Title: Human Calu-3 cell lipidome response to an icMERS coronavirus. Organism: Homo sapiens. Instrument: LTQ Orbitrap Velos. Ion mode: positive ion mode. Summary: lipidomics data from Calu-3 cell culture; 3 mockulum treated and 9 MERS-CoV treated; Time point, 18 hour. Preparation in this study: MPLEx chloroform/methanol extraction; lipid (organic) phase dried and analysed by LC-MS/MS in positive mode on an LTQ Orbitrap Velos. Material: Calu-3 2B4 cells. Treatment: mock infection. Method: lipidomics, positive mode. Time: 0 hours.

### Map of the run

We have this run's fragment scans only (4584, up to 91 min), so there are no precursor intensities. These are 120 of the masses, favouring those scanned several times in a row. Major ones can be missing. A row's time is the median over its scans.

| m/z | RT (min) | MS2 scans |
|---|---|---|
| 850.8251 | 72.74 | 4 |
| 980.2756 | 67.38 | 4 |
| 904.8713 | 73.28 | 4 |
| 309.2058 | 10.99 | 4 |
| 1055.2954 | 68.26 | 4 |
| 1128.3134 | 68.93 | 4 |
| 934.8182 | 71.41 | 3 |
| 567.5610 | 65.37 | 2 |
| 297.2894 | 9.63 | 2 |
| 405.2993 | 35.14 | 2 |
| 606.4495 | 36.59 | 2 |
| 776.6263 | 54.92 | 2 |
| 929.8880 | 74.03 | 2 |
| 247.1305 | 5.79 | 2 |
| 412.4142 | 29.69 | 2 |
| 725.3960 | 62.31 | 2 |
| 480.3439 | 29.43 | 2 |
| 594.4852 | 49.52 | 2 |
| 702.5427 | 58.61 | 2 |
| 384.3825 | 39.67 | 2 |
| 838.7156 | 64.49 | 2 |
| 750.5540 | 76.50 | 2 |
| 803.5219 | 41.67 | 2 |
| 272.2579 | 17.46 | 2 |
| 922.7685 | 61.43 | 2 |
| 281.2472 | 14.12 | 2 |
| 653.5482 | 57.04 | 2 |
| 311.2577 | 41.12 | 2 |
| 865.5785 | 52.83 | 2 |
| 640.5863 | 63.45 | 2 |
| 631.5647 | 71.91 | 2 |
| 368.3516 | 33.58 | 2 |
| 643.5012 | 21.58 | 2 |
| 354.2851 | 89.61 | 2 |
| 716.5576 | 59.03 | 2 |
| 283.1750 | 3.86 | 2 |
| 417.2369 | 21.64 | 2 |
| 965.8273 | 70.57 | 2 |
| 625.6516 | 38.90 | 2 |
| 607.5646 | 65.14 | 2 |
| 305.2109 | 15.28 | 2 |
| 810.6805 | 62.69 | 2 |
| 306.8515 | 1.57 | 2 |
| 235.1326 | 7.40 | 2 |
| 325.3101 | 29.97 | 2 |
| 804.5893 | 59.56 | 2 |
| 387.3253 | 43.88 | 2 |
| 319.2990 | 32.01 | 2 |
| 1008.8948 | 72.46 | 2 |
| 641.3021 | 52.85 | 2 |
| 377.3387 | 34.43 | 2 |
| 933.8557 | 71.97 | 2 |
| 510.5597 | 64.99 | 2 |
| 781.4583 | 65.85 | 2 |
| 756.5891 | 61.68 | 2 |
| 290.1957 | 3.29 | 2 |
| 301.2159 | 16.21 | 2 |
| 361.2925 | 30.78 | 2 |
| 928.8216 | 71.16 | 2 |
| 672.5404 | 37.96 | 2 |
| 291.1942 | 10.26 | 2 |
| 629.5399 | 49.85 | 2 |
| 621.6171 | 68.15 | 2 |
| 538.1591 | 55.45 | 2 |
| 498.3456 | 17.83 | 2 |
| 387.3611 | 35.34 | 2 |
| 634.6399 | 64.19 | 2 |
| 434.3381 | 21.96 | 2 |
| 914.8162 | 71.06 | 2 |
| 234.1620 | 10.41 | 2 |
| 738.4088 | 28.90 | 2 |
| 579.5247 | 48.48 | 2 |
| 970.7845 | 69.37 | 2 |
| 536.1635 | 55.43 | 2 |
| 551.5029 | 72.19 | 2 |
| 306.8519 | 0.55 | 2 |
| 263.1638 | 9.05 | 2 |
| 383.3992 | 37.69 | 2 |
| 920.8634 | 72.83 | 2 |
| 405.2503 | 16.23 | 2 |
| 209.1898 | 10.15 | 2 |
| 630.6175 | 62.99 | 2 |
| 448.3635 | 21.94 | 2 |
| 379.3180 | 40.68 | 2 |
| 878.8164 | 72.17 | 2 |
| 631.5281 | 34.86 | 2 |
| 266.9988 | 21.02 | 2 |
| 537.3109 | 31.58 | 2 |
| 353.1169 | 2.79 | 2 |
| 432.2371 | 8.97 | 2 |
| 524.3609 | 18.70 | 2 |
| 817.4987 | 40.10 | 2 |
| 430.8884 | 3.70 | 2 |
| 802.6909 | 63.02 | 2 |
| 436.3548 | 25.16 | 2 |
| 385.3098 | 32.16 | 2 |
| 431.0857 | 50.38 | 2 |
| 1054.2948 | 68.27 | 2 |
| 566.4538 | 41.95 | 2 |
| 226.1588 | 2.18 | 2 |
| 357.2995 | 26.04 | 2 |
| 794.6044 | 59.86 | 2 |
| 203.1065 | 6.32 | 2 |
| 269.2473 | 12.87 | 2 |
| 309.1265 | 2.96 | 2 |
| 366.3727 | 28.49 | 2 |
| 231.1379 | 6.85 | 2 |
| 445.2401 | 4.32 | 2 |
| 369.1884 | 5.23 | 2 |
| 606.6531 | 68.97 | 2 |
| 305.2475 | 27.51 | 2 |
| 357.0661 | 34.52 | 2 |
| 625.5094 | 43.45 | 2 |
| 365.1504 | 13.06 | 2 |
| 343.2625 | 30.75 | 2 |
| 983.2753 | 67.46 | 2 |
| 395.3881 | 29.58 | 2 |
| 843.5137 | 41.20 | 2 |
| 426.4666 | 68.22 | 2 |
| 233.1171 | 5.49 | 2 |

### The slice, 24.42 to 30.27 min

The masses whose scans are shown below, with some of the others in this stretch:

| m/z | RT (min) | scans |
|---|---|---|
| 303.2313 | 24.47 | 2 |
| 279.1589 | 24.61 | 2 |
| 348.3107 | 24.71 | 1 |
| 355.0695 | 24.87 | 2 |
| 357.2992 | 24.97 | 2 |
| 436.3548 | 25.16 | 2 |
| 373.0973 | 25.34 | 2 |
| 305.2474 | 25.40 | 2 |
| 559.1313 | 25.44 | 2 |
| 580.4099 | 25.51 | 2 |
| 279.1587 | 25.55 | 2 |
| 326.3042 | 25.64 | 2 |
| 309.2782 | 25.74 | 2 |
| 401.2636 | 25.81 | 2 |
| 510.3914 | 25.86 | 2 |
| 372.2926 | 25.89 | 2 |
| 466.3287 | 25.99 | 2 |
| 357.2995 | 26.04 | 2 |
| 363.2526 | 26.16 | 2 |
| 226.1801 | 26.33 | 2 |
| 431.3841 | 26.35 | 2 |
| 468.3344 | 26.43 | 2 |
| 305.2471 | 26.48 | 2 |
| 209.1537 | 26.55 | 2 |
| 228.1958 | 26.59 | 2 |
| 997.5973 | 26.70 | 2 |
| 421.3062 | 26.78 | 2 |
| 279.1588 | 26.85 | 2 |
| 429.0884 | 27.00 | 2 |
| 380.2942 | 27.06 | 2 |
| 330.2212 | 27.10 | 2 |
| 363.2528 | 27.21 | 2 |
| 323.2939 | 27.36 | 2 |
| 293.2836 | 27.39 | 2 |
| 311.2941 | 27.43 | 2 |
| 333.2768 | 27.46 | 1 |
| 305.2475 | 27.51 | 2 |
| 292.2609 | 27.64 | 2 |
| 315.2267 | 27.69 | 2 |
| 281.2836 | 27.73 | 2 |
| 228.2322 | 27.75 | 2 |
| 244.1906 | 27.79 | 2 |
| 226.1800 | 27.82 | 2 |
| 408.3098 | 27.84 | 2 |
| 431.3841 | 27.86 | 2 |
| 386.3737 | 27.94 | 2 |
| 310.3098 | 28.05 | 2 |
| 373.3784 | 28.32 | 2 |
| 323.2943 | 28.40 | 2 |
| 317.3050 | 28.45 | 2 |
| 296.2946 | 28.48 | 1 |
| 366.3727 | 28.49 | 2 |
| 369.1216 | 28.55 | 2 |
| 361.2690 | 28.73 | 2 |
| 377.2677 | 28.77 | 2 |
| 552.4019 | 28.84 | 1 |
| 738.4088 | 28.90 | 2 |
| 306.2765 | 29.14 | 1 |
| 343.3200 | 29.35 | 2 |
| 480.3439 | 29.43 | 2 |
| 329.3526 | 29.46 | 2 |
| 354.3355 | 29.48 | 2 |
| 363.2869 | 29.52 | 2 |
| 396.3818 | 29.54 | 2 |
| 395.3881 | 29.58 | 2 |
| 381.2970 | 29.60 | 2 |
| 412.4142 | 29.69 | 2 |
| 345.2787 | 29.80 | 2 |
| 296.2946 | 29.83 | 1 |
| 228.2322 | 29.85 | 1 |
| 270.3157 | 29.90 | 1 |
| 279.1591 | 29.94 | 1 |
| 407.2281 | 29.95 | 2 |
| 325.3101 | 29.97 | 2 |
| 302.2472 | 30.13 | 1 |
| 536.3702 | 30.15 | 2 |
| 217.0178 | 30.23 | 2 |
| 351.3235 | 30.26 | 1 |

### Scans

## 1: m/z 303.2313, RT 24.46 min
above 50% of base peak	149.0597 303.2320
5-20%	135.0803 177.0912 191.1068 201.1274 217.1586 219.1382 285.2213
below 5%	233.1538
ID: The ion is C20H31O2+. Estimated probability 0.99.
Fragment ions:
- m/z 135.0803 C9H11O+
- m/z 149.0597 C9H9O2+
- m/z 177.0912 C11H13O2+
- m/z 191.1068 C12H15O2+
- m/z 201.1274 C14H17O+
- m/z 217.1586 C15H21O+ (C5H10O lost)
- m/z 219.1382 C14H19O2+ (C6H12 lost)
- m/z 233.1538 C15H21O2+ (C5H10 lost)
- m/z 285.2213 C20H29O+ (H2O lost)
- m/z 303.2320 C20H31O2+ (precursor)

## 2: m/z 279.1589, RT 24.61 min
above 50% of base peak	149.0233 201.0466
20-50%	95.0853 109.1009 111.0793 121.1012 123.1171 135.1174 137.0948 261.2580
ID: Ion C16H23O4+, likely [M+H]+ of C16H22O4; structure open. Estimated probability 0.96. Class: Benzene and substituted derivatives.
Fragment ions:
- m/z 95.0853 C7H11+
- m/z 109.1009 C8H13+
- m/z 121.1012 C9H13+
- m/z 123.1171 C9H15+
- m/z 135.1174 C10H15+
- m/z 149.0233 C8H5O3+

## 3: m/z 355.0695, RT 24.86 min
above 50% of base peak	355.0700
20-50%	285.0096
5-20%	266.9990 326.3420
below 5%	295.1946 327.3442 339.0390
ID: Reads as siloxane background ion. Estimated probability 0.95.

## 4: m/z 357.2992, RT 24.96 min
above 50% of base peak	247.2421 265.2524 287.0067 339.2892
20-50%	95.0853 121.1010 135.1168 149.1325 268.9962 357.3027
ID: Ion C21H41O4+, likely [M+H]+ of C21H40O4; structure open. Estimated probability 0.99. Class: Glycerolipids.
Fragment ions:
- m/z 95.0853 C7H11+
- m/z 121.1010 C9H13+
- m/z 135.1168 C10H15+
- m/z 149.1325 C11H17+
- m/z 247.2421 C18H31+
- m/z 265.2524 C18H33O+ (C3H8O3 lost)
- m/z 339.2892 C21H39O3+ (H2O lost)
- m/z 357.3027 C21H41O4+ (precursor)

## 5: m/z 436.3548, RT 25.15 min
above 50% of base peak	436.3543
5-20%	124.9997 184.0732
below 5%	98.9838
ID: Ion C23H51NO4P+, likely [M+H]+ of C23H50NO4P; structure open. Estimated probability 0.82.
Ranked candidates:
- 2-[hydroxy(octadecoxy)phosphoryl]oxyethyl-trimethylazanium, CCCCCCCCCCCCCCCCCCOP(=O)([O-])OCC[N+](C)(C)C as [M+H]+ (0.48)
- CCCCCCCCCCCCCCCCC(C)OP(=O)(O)OCC[N+](C)(C)C as [M+H]+ (0.05)
- not listed (0.47)
Fragment ions:
- m/z 98.9838 H4O4P+
- m/z 124.9997 C2H6O4P+
- m/z 184.0732 C5H15NO4P+
- m/z 436.3543 C23H51NO4P+ (precursor)

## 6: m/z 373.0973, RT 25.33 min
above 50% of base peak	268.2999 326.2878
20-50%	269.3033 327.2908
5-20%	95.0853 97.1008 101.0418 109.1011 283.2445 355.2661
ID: Fragments with one fitting formula: 109.1011 C8H13+, 97.1008 C7H13+, 95.0853 C7H11+. Formula: undetermined. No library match.

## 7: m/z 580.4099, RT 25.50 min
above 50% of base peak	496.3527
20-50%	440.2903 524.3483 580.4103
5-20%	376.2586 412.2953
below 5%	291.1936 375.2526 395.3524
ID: Best ion formula, uncertain: C35H54N3O4+. Estimated probability 0.61.
Fragment ions:
- m/z 375.2526 C23H35O4+
- m/z 376.2586 C21H34N3O3+
- m/z 412.2953 C25H38N3O2+
- m/z 440.2903 C26H38N3O3+
- m/z 496.3527 C30H46N3O3+ (C5H8O lost)
- m/z 524.3483 C31H46N3O4+ (C4H8 lost)
- m/z 580.4103 C35H54N3O4+ (precursor)

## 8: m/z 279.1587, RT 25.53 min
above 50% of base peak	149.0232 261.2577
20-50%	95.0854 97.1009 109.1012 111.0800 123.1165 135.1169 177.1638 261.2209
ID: Ion C16H23O4+, likely [M+H]+ of C16H22O4; structure open. Estimated probability 0.82. Class: Benzene and substituted derivatives.
Fragment ions:
- m/z 95.0854 C7H11+
- m/z 97.1009 C7H13+
- m/z 109.1012 C8H13+
- m/z 111.0800 C7H11O+
- m/z 123.1165 C9H15+
- m/z 135.1169 C10H15+
- m/z 149.0232 C8H5O3+
- m/z 177.1638 C13H21+

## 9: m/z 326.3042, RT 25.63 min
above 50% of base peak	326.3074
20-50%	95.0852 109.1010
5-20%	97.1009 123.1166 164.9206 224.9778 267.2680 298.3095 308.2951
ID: Neutral losses: H2O to 308.2951, CO to 298.3095. Ranked ion formulas (unconfirmed): C20H40NO2+, score 0.92. Top candidate: [M+H]+ of C20H39NO2. Assuming C20H40NO2+: peaks explained: 308.2951 C20H38NO+, 298.3095 C19H40NO+, 267.2680 C18H35O+, 123.1166 C9H15+, 109.1010 C8H13+, 97.1009 C7H13+, 95.0852 C7H11+. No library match.

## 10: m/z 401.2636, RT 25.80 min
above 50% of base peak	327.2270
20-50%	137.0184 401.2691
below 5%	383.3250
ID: Ranked ion formulas (unconfirmed): C20H37N2O6+, score 0.26. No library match.

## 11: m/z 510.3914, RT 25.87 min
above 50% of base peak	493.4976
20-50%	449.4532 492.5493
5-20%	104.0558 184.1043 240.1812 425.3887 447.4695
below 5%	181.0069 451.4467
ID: Best ion formula, uncertain: C26H57NO6P+.

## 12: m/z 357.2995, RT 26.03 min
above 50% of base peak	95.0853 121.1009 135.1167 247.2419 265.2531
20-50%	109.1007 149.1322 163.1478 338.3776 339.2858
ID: Ion C21H41O4+, likely [M+H]+ of C21H40O4; structure open. Estimated probability 0.95. Class: Glycerolipids.
Fragment ions:
- m/z 95.0853 C7H11+
- m/z 109.1007 C8H13+
- m/z 121.1009 C9H13+
- m/z 135.1167 C10H15+
- m/z 149.1322 C11H17+
- m/z 163.1478 C12H19+
- m/z 247.2419 C18H31+
- m/z 265.2531 C18H33O+ (C3H8O3 lost)

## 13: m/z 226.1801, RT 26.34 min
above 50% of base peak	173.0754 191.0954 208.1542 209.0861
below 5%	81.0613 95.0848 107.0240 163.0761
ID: Best ion formula, uncertain: C13H24NO2+. This scan alone may not settle the call. Some main peaks are unassigned, so the spectrum may be mixed.

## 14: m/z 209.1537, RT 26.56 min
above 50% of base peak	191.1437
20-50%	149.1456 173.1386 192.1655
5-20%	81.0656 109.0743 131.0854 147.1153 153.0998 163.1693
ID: Best ion formula, uncertain: C13H21O2+. Some main peaks are unassigned, so the spectrum may be mixed.

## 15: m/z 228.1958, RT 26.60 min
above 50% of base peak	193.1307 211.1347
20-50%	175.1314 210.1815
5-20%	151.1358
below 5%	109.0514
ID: Best ion formula, uncertain: C13H26NO2+. This scan alone may not settle the call. Some main peaks are unassigned, so the spectrum may be mixed.

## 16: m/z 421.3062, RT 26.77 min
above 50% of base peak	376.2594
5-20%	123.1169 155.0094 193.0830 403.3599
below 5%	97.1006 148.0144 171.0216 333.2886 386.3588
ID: Fragments with one fitting formula: 123.1169 C9H15+. Ranked ion formulas (unconfirmed): C24H41N2O4+, score 0.26. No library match.

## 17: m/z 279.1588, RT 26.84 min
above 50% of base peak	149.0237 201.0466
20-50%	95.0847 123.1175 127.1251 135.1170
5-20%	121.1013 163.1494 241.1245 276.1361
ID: Ion C16H23O4+, likely [M+H]+ of C16H22O4; structure open.

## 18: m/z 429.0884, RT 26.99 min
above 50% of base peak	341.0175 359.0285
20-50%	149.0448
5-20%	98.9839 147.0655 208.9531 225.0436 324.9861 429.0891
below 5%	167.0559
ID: Reads as siloxane background ion. Estimated probability 0.95.

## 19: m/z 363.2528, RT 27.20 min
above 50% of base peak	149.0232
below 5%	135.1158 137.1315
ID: [M+H]+ of C22H34O4; a weak lead is Diheptyl phthalate, CCCCCCCOC(=O)c1ccccc1C(=O)OCCCCCCC or something close to it. Estimated probability 0.57.
Ranked candidates for C22H34O4 [M+H]+:
- Diheptyl phthalate, CCCCCCCOC(=O)c1ccccc1C(=O)OCCCCCCC (0.13)
- Diisoheptyl phthalate, CC(C)CCCCOC(=O)c1ccccc1C(=O)OCCCCC(C)C (0.07)
- not listed (0.80)
Fragment ions:
- m/z 149.0232 C8H5O3+

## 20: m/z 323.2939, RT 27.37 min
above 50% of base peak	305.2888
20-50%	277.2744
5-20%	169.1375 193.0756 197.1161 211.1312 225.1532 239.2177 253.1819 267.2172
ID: Best ion formula, uncertain: C21H39O2+. Some main peaks are unassigned, so the spectrum may be mixed.

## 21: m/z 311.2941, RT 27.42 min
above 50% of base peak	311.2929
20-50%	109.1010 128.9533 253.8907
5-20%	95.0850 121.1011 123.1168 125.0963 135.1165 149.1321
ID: Ion C20H39O2+, likely [M+H]+ of C20H38O2; structure open. Estimated probability 0.72.
Fragment ions:
- m/z 95.0850 C7H11+
- m/z 109.1010 C8H13+
- m/z 121.1011 C9H13+
- m/z 123.1168 C9H15+
- m/z 125.0963 C8H13O+
- m/z 135.1165 C10H15+
- m/z 149.1321 C11H17+
- m/z 311.2929 C20H39O2+ (precursor)

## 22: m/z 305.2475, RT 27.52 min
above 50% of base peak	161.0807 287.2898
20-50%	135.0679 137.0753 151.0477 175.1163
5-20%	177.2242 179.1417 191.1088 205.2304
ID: The ion is C20H33O2+. This scan alone may not settle the call. Some main peaks are unassigned, so the spectrum may be mixed.

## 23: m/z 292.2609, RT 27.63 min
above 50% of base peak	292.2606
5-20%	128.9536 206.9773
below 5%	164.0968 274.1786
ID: Best ion formula, uncertain: C17H35NNaO+. This ion alone may not settle the call.

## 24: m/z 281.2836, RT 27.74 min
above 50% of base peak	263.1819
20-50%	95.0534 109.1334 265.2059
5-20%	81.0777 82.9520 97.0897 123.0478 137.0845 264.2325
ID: The ion is C19H37O+. This scan alone may not settle the call. Some main peaks are unassigned, so the spectrum may be mixed.

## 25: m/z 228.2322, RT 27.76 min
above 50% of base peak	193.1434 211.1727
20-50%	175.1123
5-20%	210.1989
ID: Best ion formula, uncertain: C14H30NO+. This scan alone may not settle the call. Some main peaks are unassigned, so the spectrum may be mixed.

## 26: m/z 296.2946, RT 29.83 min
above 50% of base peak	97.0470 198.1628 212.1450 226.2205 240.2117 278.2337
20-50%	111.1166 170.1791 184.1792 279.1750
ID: Best ion formula, uncertain: C19H38NO+. This scan alone may not settle the call. Some main peaks are unassigned, so the spectrum may be mixed.

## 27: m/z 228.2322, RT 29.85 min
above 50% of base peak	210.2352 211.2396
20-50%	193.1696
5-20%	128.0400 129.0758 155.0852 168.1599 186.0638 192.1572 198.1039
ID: Best ion formula, uncertain: C14H30NO+. This scan alone may not settle the call. Some main peaks are unassigned, so the spectrum may be mixed.

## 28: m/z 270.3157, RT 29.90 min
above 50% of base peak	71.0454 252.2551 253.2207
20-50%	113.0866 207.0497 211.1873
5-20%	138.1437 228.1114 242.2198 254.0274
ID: Best ion formula, uncertain: C18H40N+. Some main peaks are unassigned, so the spectrum may be mixed.

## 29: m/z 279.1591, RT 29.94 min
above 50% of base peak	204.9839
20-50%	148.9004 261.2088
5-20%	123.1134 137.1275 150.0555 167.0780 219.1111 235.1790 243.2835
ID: The ion is C16H23O4+. This scan alone may not settle the call. Some main peaks are unassigned, so the spectrum may be mixed.

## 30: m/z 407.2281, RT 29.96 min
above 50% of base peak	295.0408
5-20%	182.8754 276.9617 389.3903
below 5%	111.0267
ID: The ion is C20H39O4S2+. This scan alone may not settle the call. Some main peaks are unassigned, so the spectrum may be mixed.

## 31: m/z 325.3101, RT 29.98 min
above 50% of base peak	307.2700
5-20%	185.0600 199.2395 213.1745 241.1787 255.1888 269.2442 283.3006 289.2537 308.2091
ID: Best ion formula, uncertain: C21H41O2+. This scan alone may not settle the call. Some main peaks are unassigned, so the spectrum may be mixed.

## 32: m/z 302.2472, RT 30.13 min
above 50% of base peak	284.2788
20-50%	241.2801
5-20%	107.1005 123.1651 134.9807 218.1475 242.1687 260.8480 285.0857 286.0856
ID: Best ion formula, uncertain: C20H32NO+.

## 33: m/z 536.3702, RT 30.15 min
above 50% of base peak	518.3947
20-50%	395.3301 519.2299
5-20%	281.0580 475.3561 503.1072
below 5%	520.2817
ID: The ion is C27H55NO7P+. This scan alone may not settle the call. Some main peaks are unassigned, so the spectrum may be mixed.

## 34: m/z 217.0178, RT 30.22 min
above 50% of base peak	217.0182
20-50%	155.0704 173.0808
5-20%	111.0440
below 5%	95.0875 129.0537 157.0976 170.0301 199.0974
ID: Fragments with one fitting formula: 111.0440 C6H7O2+. Formula: undetermined. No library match.

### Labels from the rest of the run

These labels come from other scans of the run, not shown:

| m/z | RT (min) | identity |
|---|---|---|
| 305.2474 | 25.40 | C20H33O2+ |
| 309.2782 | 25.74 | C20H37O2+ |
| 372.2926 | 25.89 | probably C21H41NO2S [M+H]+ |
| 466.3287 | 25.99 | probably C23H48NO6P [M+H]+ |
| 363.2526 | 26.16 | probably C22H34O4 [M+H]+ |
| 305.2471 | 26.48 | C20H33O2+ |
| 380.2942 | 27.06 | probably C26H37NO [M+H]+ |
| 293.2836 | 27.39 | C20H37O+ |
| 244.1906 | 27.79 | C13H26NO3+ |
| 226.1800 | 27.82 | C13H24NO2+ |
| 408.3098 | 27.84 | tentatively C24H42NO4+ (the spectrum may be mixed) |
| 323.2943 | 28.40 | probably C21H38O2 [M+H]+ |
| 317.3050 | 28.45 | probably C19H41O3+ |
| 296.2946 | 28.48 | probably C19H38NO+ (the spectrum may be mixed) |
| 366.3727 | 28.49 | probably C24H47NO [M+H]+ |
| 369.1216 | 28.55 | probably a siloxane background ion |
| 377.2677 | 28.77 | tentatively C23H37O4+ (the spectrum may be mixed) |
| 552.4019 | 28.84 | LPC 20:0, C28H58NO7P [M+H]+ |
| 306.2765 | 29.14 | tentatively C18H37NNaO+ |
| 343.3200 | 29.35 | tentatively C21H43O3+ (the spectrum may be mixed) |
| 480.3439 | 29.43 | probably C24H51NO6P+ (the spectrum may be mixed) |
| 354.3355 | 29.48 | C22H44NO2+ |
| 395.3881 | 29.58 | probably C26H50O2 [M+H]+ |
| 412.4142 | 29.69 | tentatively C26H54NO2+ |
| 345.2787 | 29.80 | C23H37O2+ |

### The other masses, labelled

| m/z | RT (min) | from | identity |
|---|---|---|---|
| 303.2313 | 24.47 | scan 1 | C20H31O2+ |
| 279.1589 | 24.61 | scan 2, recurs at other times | probably C16H22O4 [M+H]+ (perhaps background, or a peak's tail) |
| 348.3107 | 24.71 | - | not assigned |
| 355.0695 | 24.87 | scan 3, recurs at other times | probably a siloxane background ion (perhaps background, or a peak's tail) |
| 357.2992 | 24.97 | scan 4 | probably C21H40O4 [M+H]+ |
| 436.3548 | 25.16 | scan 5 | probably C23H50NO4P [M+H]+ |
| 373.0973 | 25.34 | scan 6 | not assigned |
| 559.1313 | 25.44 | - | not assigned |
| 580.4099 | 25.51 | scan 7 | tentatively C35H54N3O4+ |
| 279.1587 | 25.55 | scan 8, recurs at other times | probably C16H22O4 [M+H]+ (perhaps background, or a peak's tail) |
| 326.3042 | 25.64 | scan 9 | not assigned |
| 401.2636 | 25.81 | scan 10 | not assigned |
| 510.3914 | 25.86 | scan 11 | tentatively C26H57NO6P+ |
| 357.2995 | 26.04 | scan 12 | probably C21H40O4 [M+H]+ |
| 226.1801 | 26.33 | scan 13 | tentatively C13H24NO2+ (the spectrum may be mixed) |
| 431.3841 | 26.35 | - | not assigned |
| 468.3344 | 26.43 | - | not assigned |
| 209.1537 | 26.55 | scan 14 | tentatively C13H21O2+ (the spectrum may be mixed) |
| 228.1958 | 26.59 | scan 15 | tentatively C13H26NO2+ (the spectrum may be mixed) |
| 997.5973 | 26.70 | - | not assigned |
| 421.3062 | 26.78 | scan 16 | not assigned |
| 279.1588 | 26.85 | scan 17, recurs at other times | probably C16H22O4 [M+H]+ (perhaps background, or a peak's tail) |
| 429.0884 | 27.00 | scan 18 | probably a siloxane background ion |
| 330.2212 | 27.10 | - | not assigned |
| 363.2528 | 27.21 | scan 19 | tentatively Diheptyl phthalate or an isomer, C22H34O4 [M+H]+, usually a lab contaminant |
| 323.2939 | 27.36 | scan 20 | tentatively C21H39O2+ (the spectrum may be mixed) |
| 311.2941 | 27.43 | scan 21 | probably C20H38O2 [M+H]+ |
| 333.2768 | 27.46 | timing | probably [M+Na]+ of the molecule that gives 311.2941 (C20H38O2) |
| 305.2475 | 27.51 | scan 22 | probably C20H33O2+ (the spectrum may be mixed) |
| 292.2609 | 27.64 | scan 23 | tentatively C17H35NNaO+ |
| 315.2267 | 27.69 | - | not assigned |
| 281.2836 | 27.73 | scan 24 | probably C19H37O+ (the spectrum may be mixed) |
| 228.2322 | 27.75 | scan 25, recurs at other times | tentatively C14H30NO+ (the spectrum may be mixed) (perhaps background, or a peak's tail) |
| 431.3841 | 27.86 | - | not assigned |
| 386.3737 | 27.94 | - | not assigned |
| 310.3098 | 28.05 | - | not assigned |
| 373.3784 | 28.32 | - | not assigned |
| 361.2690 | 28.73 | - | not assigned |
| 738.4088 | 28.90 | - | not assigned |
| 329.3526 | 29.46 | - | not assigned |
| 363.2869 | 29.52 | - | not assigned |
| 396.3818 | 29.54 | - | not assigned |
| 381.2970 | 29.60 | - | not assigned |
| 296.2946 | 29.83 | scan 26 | tentatively C19H38NO+ (the spectrum may be mixed) |
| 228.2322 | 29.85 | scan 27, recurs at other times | tentatively C14H30NO+ (the spectrum may be mixed) (perhaps background, or a peak's tail) |
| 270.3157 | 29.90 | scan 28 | tentatively C18H40N+ (the spectrum may be mixed) |
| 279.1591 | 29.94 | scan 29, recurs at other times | probably C16H23O4+ (the spectrum may be mixed) (perhaps background, or a peak's tail) |
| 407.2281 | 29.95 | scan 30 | probably C20H39O4S2+ (the spectrum may be mixed) |
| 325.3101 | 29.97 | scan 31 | tentatively C21H41O2+ (the spectrum may be mixed) |
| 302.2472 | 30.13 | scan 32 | tentatively C20H32NO+ |
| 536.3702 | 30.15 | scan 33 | probably C27H55NO7P+ (the spectrum may be mixed) |
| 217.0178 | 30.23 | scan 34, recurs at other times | not assigned (perhaps background, or a peak's tail) |
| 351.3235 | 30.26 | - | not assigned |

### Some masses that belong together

- At 27.43 min, 2 masses probably come from one molecule, C20H38O2: 311.2941 [M+H]+ and 333.2768 [M+Na]+.